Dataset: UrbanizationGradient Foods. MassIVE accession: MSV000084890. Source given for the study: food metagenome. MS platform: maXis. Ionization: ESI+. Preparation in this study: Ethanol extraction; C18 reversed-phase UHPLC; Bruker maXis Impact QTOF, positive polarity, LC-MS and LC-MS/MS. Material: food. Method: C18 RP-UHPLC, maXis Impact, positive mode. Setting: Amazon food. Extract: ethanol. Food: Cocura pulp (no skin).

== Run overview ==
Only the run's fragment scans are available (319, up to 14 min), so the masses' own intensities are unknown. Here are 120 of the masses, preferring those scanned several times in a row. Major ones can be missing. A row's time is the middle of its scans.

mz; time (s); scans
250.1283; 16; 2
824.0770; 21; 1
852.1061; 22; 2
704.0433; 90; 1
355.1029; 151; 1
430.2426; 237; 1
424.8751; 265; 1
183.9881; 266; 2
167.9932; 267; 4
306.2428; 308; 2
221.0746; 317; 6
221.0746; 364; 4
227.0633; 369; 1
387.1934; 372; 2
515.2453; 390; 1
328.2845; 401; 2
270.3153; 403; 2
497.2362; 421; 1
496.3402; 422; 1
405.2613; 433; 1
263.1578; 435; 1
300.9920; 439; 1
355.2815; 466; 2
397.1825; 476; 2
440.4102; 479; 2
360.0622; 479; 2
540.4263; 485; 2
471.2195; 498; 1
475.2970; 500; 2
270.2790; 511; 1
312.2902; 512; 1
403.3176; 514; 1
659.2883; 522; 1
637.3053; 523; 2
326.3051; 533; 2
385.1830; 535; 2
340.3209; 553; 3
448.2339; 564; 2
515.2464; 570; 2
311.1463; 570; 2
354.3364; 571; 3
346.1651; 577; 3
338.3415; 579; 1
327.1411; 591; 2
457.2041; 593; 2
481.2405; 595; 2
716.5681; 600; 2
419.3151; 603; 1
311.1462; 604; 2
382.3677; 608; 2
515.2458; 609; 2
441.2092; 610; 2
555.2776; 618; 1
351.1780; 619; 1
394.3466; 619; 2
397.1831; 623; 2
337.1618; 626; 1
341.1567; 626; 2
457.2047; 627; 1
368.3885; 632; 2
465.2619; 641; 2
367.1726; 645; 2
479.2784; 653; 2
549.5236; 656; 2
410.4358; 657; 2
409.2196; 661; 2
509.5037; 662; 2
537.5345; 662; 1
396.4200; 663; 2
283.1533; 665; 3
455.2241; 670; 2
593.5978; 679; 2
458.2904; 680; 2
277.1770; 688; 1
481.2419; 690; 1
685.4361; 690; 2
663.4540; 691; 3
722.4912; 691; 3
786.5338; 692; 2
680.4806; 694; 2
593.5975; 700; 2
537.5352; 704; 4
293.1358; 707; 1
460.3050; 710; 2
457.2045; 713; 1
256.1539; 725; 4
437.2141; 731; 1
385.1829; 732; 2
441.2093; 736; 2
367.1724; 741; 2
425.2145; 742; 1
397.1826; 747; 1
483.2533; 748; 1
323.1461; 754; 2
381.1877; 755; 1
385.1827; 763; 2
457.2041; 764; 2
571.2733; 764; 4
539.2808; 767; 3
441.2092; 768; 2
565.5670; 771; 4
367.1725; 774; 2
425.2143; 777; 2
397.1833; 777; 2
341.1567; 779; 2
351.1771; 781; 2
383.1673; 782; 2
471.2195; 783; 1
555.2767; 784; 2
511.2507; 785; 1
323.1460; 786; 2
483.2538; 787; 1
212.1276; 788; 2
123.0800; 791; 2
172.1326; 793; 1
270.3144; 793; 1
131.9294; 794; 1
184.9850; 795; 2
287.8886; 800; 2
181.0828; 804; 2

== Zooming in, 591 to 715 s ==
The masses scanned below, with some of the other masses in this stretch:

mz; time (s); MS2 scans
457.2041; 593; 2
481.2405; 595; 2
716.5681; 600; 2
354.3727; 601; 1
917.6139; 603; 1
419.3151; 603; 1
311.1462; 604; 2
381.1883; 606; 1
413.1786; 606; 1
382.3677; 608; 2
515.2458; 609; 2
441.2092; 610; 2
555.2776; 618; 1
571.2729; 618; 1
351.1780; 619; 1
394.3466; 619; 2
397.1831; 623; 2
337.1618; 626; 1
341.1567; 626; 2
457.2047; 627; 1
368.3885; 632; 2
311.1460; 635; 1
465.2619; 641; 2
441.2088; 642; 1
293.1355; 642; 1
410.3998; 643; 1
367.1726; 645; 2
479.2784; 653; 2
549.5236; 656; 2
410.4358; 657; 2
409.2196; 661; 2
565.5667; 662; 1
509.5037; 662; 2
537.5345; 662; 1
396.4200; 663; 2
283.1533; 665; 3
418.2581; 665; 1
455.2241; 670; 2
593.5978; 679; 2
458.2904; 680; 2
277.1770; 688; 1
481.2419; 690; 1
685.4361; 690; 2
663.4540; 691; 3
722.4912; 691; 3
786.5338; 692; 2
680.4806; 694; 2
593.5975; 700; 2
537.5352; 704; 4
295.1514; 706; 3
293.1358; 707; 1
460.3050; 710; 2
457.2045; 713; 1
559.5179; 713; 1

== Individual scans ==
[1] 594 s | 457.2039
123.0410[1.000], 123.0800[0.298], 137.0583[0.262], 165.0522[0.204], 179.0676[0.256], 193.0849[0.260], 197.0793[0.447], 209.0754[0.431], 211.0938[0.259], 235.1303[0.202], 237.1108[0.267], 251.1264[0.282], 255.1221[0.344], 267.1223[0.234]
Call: Ion C20H34NaO10+, likely [M+Na]+ of C20H34O10; structure open. This scan alone may not settle the call.
Annotated peaks:
m/z 165.0522 C7H10NaO3+
m/z 211.0938 C9H16NaO4+
m/z 251.1264 C12H20NaO4+
m/z 255.1221 C13H19O5+
m/z 267.1223 C14H19O5+

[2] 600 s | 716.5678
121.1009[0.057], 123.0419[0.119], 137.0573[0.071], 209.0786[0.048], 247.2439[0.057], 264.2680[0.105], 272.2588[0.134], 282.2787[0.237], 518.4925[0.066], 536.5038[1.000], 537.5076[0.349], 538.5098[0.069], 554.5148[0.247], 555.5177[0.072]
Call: Ion C40H78NO9+, likely [M+H]+ of C40H77NO9; structure open. Class: Sphingolipids.
Annotated peaks:
m/z 121.1009 C9H13+
m/z 264.2680 C18H34N+
m/z 272.2588 C16H34NO2+
m/z 282.2787 C18H36NO+
m/z 518.4925 C34H64NO2+
m/z 536.5038 C34H66NO3+
m/z 554.5148 C34H68NO4+

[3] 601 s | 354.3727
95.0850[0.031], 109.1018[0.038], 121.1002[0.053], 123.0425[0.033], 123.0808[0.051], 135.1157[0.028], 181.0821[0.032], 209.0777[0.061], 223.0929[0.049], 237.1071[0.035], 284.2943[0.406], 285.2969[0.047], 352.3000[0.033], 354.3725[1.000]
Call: Ion C23H48NO+, likely [M+H]+ of C23H47NO; structure open.
Annotated peaks:
m/z 95.0850 C7H11+
m/z 109.1018 C8H13+
m/z 284.2943 C18H38NO+
m/z 354.3725 precursor

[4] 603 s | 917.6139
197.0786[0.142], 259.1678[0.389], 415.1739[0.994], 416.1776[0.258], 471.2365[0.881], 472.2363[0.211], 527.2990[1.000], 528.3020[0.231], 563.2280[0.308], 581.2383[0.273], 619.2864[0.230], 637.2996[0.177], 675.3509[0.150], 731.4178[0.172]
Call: Likely CC(C)(C)c1cc(CCC(=O)OCC(CO)(COC(=O)CCc2cc(C(C)(C)C)c(O)c(C(C)(C)C)c2)COC(=O)CCc2cc(C(C)(C)C)c(O)c(C(C)(C)C)c2)cc(C(C)(C)C)c1O (C56H84O10, [M+H]+).
Ranked candidates for C56H84O10 [M+H]+:
CC(C)(C)c1cc(CCC(=O)OCC(CO)(COC(=O)CCc2cc(C(C)(C)C)c(O)c(C(C)(C)C)c2)COC(=O)CCc2cc(C(C)(C)C)c(O)c(C(C)(C)C)c2)cc(C(C)(C)C)c1O, p=0.70
other, p=0.30
Annotated peaks:
m/z 415.1739 C23H27O7+
m/z 471.2365 C27H35O7+
m/z 527.2990 C31H43O7+
m/z 563.2280 C32H35O9+
m/z 581.2383 C32H37O10+
m/z 637.2996 C36H45O10+
m/z 675.3509 C40H51O9+
m/z 731.4178 C44H59O9+

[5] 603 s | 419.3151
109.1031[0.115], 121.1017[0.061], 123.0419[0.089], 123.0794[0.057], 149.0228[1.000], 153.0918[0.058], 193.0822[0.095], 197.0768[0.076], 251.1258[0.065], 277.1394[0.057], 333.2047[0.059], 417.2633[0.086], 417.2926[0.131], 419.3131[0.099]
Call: Best ion formula, uncertain: C26H43O4+. Class: Benzene and substituted derivatives.
Annotated peaks:
m/z 121.1017 C9H13+
m/z 149.0228 C8H5O3+
m/z 153.0918 C9H13O2+
m/z 333.2047 C20H29O4+
m/z 419.3131 precursor

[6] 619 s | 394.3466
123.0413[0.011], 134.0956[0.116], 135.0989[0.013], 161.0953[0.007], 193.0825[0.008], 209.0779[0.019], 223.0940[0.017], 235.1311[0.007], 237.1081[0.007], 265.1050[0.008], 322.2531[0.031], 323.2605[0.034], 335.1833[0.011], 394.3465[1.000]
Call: Tentatively DODPA, CC(C)(C)CC(C)(C)c1ccc(Nc2ccc(C(C)(C)CC(C)(C)C)cc2)cc1 (C28H43N, [M+H]+). Class: Benzene and substituted derivatives.
Ranked candidates for C28H43N [M+H]+:
DODPA, CC(C)(C)CC(C)(C)c1ccc(Nc2ccc(C(C)(C)CC(C)(C)C)cc2)cc1, p=0.68
CCCCCC(C)(C)c1ccc(Nc2ccc(C(C)(C)CCCCC)cc2)cc1, p=0.05
other, p=0.27
Annotated peaks:
m/z 134.0956 C9H12N+
m/z 322.2531 C23H32N+
m/z 323.2605 C23H33N+•
m/z 394.3465 precursor

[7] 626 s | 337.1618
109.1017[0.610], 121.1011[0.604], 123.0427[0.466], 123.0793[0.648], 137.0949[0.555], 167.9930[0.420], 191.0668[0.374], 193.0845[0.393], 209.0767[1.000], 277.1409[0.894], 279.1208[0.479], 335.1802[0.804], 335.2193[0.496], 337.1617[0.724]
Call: Best ion formula, uncertain: C16H26NaO6+. The call may need more than this one scan.

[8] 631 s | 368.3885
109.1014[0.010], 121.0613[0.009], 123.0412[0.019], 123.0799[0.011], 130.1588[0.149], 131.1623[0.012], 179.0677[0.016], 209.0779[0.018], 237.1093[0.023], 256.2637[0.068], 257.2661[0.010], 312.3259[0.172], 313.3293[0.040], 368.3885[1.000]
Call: Ion C24H50NO+, likely [M+H]+ of C24H49NO; structure open. Class: Fatty Acyls.
Ranked candidates for C24H49NO [M+H]+:
N,N-dibutylhexadecanamide, CCCCCCCCCCCCCCCC(=O)N(CCCC)CCCC, p=0.29
CCCCCCCCCCCCCCCC(=O)N(CC(C)C)CC(C)C (in silico), p=0.10
other, p=0.61
Annotated peaks:
m/z 109.1014 C8H13+
m/z 130.1588 C8H20N+
m/z 256.2637 C16H34NO+
m/z 312.3259 C20H42NO+
m/z 368.3885 precursor

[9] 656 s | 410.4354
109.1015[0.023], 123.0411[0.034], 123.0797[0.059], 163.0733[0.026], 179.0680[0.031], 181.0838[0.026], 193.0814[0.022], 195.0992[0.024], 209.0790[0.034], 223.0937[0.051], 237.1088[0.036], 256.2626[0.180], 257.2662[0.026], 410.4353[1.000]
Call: Ion C27H56NO+, likely [M+H]+ of C27H55NO; structure open.

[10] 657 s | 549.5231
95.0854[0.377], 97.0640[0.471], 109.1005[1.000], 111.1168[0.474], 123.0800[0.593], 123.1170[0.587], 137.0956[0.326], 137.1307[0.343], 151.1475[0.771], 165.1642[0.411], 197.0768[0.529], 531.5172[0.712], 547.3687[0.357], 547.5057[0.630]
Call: Best ion formula, uncertain: C36H69O3+. This scan alone may not settle the call.
Annotated peaks:
m/z 95.0854 C7H11+
m/z 97.0640 C6H9O+
m/z 109.1005 C8H13+
m/z 111.1168 C8H15+
m/z 123.1170 C9H15+
m/z 137.0956 C9H13O+
m/z 151.1475 C11H19+
m/z 165.1642 C12H21+

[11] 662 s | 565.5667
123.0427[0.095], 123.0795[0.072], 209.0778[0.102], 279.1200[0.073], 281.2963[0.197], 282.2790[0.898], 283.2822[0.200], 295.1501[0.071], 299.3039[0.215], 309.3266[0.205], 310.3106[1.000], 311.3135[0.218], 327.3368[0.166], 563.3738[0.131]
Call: Best ion formula, uncertain: C36H73N2O2+. The call may need more than this one scan.
Ranked candidates for C36H72N2O2 [M+H]+:
N-[2-(hexadecanoylamino)ethyl]octadecanamide, CCCCCCCCCCCCCCCCCC(=O)NCCNC(=O)CCCCCCCCCCCCCCC, p=0.11
CCCCCCCCCCCCCCCC(=O)NCCN(CC)C(=O)CCCCCCCCCCCCCCC (in silico), p=0.05
other, p=0.84
Annotated peaks:
m/z 281.2963 C18H37N2+
m/z 282.2790 C18H36NO+
m/z 309.3266 C20H41N2+
m/z 310.3106 C20H40NO+
m/z 327.3368 C20H43N2O+

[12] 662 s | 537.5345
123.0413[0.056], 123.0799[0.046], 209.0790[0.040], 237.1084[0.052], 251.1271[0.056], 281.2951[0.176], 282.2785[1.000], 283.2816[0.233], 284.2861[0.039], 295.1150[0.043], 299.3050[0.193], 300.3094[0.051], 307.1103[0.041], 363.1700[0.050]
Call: Best ion formula, uncertain: C34H69N2O2+. The call may need more than this one scan.
Ranked candidates for C34H68N2O2 [M+H]+:
N-[2-(hexadecanoylamino)ethyl]hexadecanamide, CCCCCCCCCCCCCCCC(=O)NCCNC(=O)CCCCCCCCCCCCCCC, p=0.42
other, p=0.58
Annotated peaks:
m/z 281.2951 C18H37N2+
m/z 282.2785 C18H36NO+
m/z 299.3050 C18H39N2O+

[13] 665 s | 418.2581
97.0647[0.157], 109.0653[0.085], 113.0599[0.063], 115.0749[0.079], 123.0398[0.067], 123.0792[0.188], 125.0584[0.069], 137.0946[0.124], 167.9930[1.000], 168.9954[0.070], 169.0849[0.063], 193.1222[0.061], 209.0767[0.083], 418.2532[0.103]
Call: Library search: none. Formula: undetermined. By mass alone: 113.0599 C6H9O2+, 109.0653 C7H9O+.

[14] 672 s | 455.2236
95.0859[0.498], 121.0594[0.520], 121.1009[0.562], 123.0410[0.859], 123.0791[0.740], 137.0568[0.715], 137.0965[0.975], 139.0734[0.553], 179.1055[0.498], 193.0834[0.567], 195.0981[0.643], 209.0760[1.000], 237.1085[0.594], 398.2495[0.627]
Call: Ion C21H36NaO9+, likely [M+Na]+ of C21H36O9; structure open.
Annotated peaks:
m/z 95.0859 C7H11+
m/z 121.1009 C9H13+
m/z 137.0965 C9H13O+
m/z 139.0734 C6H12NaO2+

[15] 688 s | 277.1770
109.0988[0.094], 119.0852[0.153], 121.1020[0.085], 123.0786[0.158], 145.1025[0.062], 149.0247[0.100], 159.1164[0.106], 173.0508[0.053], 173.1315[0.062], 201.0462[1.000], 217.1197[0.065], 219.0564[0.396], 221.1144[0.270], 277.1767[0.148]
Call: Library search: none. Formula: undetermined. Mass differences fit C4H8 to 221.1144. By mass alone: 121.1020 C9H13+.

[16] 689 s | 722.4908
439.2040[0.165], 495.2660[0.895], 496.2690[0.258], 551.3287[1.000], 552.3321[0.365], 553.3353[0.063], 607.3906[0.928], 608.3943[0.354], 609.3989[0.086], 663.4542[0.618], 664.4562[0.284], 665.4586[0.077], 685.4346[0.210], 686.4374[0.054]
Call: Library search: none. Formula: undetermined.

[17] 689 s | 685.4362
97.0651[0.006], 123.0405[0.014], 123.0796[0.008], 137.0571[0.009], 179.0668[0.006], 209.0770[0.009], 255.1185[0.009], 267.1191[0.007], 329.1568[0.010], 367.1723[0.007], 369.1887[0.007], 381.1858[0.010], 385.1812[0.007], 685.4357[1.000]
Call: Best ion formula, uncertain: C42H63NaO4P+. This ion alone may not settle the call.

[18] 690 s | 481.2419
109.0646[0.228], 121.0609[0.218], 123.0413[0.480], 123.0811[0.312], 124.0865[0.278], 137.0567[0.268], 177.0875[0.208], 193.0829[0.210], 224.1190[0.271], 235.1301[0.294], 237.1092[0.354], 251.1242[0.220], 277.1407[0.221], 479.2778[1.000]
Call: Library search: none. Formula: undetermined. By mass alone: 124.0865 C6H10N3+.

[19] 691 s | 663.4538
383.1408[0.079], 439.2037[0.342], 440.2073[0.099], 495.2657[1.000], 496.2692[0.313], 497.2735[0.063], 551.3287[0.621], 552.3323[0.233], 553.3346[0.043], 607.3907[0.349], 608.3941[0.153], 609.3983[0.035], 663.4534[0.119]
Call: [M+H]+ of Tris(2,4-di-tert-butylphenyl)phosphate (C42H63O4P); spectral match. CC(C)(C)c1ccc(OP(=O)(Oc2ccc(C(C)(C)C)cc2C(C)(C)C)Oc2ccc(C(C)(C)C)cc2C(C)(C)C)c(C(C)(C)C)c1. Compound class: Organic phosphoric acids and derivatives.
Annotated peaks:
m/z 383.1408 C22H24O4P+
m/z 439.2037 C26H32O4P+
m/z 495.2657 C30H40O4P+
m/z 551.3287 C34H48O4P+
m/z 607.3907 C38H56O4P+
m/z 663.4534 precursor

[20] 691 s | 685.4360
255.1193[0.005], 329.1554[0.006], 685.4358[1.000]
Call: Appears at about the same time as scan 19, and the two masses fit one molecule, C42H63O4P, as [M+H]+ there and [M+Na]+ here. That would make the ion C42H63NaO4P+.

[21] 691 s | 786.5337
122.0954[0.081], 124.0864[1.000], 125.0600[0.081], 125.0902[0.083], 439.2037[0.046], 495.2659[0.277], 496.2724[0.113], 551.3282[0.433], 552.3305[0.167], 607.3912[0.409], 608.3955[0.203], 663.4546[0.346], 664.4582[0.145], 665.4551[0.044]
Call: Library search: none. Formula: undetermined. By mass alone: 125.0600 C7H9O2+, 124.0864 C6H10N3+.

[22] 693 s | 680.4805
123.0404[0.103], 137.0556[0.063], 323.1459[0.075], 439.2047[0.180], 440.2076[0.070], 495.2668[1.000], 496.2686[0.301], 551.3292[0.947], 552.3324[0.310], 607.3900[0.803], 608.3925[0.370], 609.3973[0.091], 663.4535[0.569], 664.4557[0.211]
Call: Elutes with scan 19, and together they fit one molecule, C42H63O4P, as [M+H]+ there and [M+NH4]+ here. Likely Tris(2,4-di-tert-butylphenyl)phosphate, CC(C)(C)c1ccc(OP(=O)(Oc2ccc(C(C)(C)C)cc2C(C)(C)C)Oc2ccc(C(C)(C)C)cc2C(C)(C)C)c(C(C)(C)C)c1 (C42H63O4P, [M+NH4]+). Class: Organic phosphoric acids and derivatives.
Ranked candidates for C42H63O4P [M+NH4]+:
Tris(2,4-di-tert-butylphenyl)phosphate, CC(C)(C)c1ccc(OP(=O)(Oc2ccc(C(C)(C)C)cc2C(C)(C)C)Oc2ccc(C(C)(C)C)cc2C(C)(C)C)c(C(C)(C)C)c1, p=0.81
other, p=0.19
Annotated peaks:
m/z 439.2047 C26H32O4P+
m/z 495.2668 C30H40O4P+
m/z 551.3292 C34H48O4P+
m/z 607.3900 C38H56O4P+
m/z 663.4535 C42H64O4P+

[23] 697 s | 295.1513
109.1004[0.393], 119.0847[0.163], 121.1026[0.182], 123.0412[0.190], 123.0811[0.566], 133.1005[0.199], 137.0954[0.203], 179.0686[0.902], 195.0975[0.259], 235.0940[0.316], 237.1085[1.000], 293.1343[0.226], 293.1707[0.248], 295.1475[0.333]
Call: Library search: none. Formula candidates: C14H22F3O3+ 0.12. By mass alone: 133.1005 C10H13+, 119.0847 C9H11+, 109.1004 C8H13+.

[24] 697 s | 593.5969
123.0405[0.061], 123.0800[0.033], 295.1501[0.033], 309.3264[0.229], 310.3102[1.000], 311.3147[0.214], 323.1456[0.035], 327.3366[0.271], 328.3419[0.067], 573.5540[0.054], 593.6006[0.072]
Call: Tentatively CCCCCCCCCCCCCCCCCC(=O)NCCNC(=O)CCCCCCCCCCCCCCCCC or a related isomer (C38H76N2O2, [M+H]+). This scan alone may not settle the call.
Annotated peaks:
m/z 309.3264 C20H41N2+
m/z 310.3102 C20H40NO+
m/z 327.3366 C20H43N2O+
m/z 593.6006 precursor

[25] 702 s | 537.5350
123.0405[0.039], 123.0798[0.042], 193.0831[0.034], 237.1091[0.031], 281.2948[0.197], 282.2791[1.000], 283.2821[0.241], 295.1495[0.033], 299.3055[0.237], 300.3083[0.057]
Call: Tentatively N-[2-(hexadecanoylamino)ethyl]hexadecanamide, CCCCCCCCCCCCCCCC(=O)NCCNC(=O)CCCCCCCCCCCCCCC or a related isomer (C34H68N2O2, [M+H]+). Class: Fatty Acyls.
Annotated peaks:
m/z 281.2948 C18H37N2+
m/z 282.2791 C18H36NO+
m/z 299.3055 C18H39N2O+

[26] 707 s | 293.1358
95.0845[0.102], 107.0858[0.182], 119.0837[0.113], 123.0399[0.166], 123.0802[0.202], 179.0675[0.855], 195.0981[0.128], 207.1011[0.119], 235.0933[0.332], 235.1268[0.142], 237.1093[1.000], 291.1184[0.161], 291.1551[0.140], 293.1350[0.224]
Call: Best ion formula, uncertain: C14H22NaO5+. The call may need more than this one scan.
Annotated peaks:
m/z 107.0858 C8H11+
m/z 207.1011 C12H15O3+
m/z 235.0933 C11H16NaO4+
m/z 293.1350 precursor

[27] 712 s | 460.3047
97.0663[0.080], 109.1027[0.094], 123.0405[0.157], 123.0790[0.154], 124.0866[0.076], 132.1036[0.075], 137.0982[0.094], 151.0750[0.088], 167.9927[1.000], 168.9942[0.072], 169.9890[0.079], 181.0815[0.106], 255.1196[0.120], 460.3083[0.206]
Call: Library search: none. Formula: undetermined. By mass alone: 124.0866 C6H10N3+.

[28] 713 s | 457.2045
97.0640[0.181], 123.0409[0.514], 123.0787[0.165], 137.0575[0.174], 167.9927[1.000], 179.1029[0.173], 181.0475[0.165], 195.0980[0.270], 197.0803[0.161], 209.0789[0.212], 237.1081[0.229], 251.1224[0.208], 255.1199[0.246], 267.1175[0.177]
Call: Best ion formula, uncertain: C20H34NaO10+. The call may need more than this one scan.

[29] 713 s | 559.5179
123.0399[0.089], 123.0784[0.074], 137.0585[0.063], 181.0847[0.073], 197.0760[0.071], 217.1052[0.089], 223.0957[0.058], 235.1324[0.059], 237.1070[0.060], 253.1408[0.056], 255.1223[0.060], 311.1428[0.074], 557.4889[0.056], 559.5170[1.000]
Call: Ion formula C34H68N2NaO2+; adduct and structure open. This ion alone may not settle the call.

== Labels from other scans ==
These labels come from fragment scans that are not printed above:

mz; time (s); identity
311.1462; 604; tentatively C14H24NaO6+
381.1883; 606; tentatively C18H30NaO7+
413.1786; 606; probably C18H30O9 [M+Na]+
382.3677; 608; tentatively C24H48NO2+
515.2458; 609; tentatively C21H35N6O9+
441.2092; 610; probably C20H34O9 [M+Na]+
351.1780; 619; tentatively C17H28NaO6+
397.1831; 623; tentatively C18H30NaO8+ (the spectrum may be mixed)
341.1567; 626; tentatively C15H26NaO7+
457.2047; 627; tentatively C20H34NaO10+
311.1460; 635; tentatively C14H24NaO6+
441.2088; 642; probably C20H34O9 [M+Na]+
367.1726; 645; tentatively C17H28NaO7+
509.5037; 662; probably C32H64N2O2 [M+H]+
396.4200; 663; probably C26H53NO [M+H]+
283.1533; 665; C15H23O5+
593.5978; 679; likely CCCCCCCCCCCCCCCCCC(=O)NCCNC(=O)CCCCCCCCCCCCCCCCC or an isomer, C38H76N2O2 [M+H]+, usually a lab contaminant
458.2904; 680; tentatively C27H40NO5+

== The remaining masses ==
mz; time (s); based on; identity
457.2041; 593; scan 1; probably C20H34O10 [M+Na]+
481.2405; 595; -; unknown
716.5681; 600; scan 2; probably C40H77NO9 [M+H]+
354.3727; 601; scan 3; probably C23H47NO [M+H]+
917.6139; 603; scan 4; likely CC(C)(C)c1cc(CCC(=O)OCC(CO)(COC(=O)CCc2cc(C(C)(C)C)c(O)c(C(C)(C)C)c2)COC(=O)CCc2cc(C(C)(C)C)c(O)c(C(C)(C)C)c2)cc(C(C)(C)C)c1O, C56H84O10 [M+H]+, usually a lab contaminant
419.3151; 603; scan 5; tentatively C26H43O4+
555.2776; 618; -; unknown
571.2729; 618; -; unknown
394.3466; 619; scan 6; tentatively DODPA, C28H43N [M+H]+, usually a lab contaminant
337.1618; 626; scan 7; tentatively C16H26NaO6+
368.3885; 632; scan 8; probably C24H49NO [M+H]+
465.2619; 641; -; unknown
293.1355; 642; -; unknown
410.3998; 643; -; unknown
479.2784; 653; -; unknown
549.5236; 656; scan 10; tentatively C36H69O3+
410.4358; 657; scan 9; probably C27H55NO [M+H]+
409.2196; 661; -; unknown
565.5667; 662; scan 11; tentatively C36H73N2O2+
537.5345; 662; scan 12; tentatively C34H69N2O2+
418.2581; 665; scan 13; unknown
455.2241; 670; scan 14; probably C21H36O9 [M+Na]+
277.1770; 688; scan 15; unknown
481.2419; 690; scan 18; unknown
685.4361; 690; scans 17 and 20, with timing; probably [M+Na]+ of the molecule that gives 663.4540 (putatively Tris(2,4-di-tert-butylphenyl)phosphate), usually a lab contaminant
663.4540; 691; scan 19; putatively Tris(2,4-di-tert-butylphenyl)phosphate, C42H63O4P [M+H]+, usually a lab contaminant
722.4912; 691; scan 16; unknown
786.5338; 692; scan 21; unknown
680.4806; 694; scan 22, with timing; probably [M+NH4]+ of the molecule that gives 663.4540 (putatively Tris(2,4-di-tert-butylphenyl)phosphate), usually a lab contaminant
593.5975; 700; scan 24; tentatively CCCCCCCCCCCCCCCCCC(=O)NCCNC(=O)CCCCCCCCCCCCCCCCC or an isomer, C38H76N2O2 [M+H]+, usually a lab contaminant
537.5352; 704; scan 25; tentatively N-[2-(hexadecanoylamino)ethyl]hexadecanamide or an isomer, C34H68N2O2 [M+H]+, usually a lab contaminant
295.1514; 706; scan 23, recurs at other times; unknown (perhaps background, or a peak's tail)
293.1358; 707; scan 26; tentatively C14H22NaO5+
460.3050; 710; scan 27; unknown
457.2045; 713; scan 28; tentatively C20H34NaO10+
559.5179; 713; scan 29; probably C34H68N2NaO2+

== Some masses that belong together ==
- At 691 s, 3 masses probably come from one molecule, putatively Tris(2,4-di-tert-butylphenyl)phosphate (C42H63O4P), usually a lab contaminant: 663.4540 [M+H]+, 685.4361 [M+Na]+ and 680.4806 [M+NH4]+.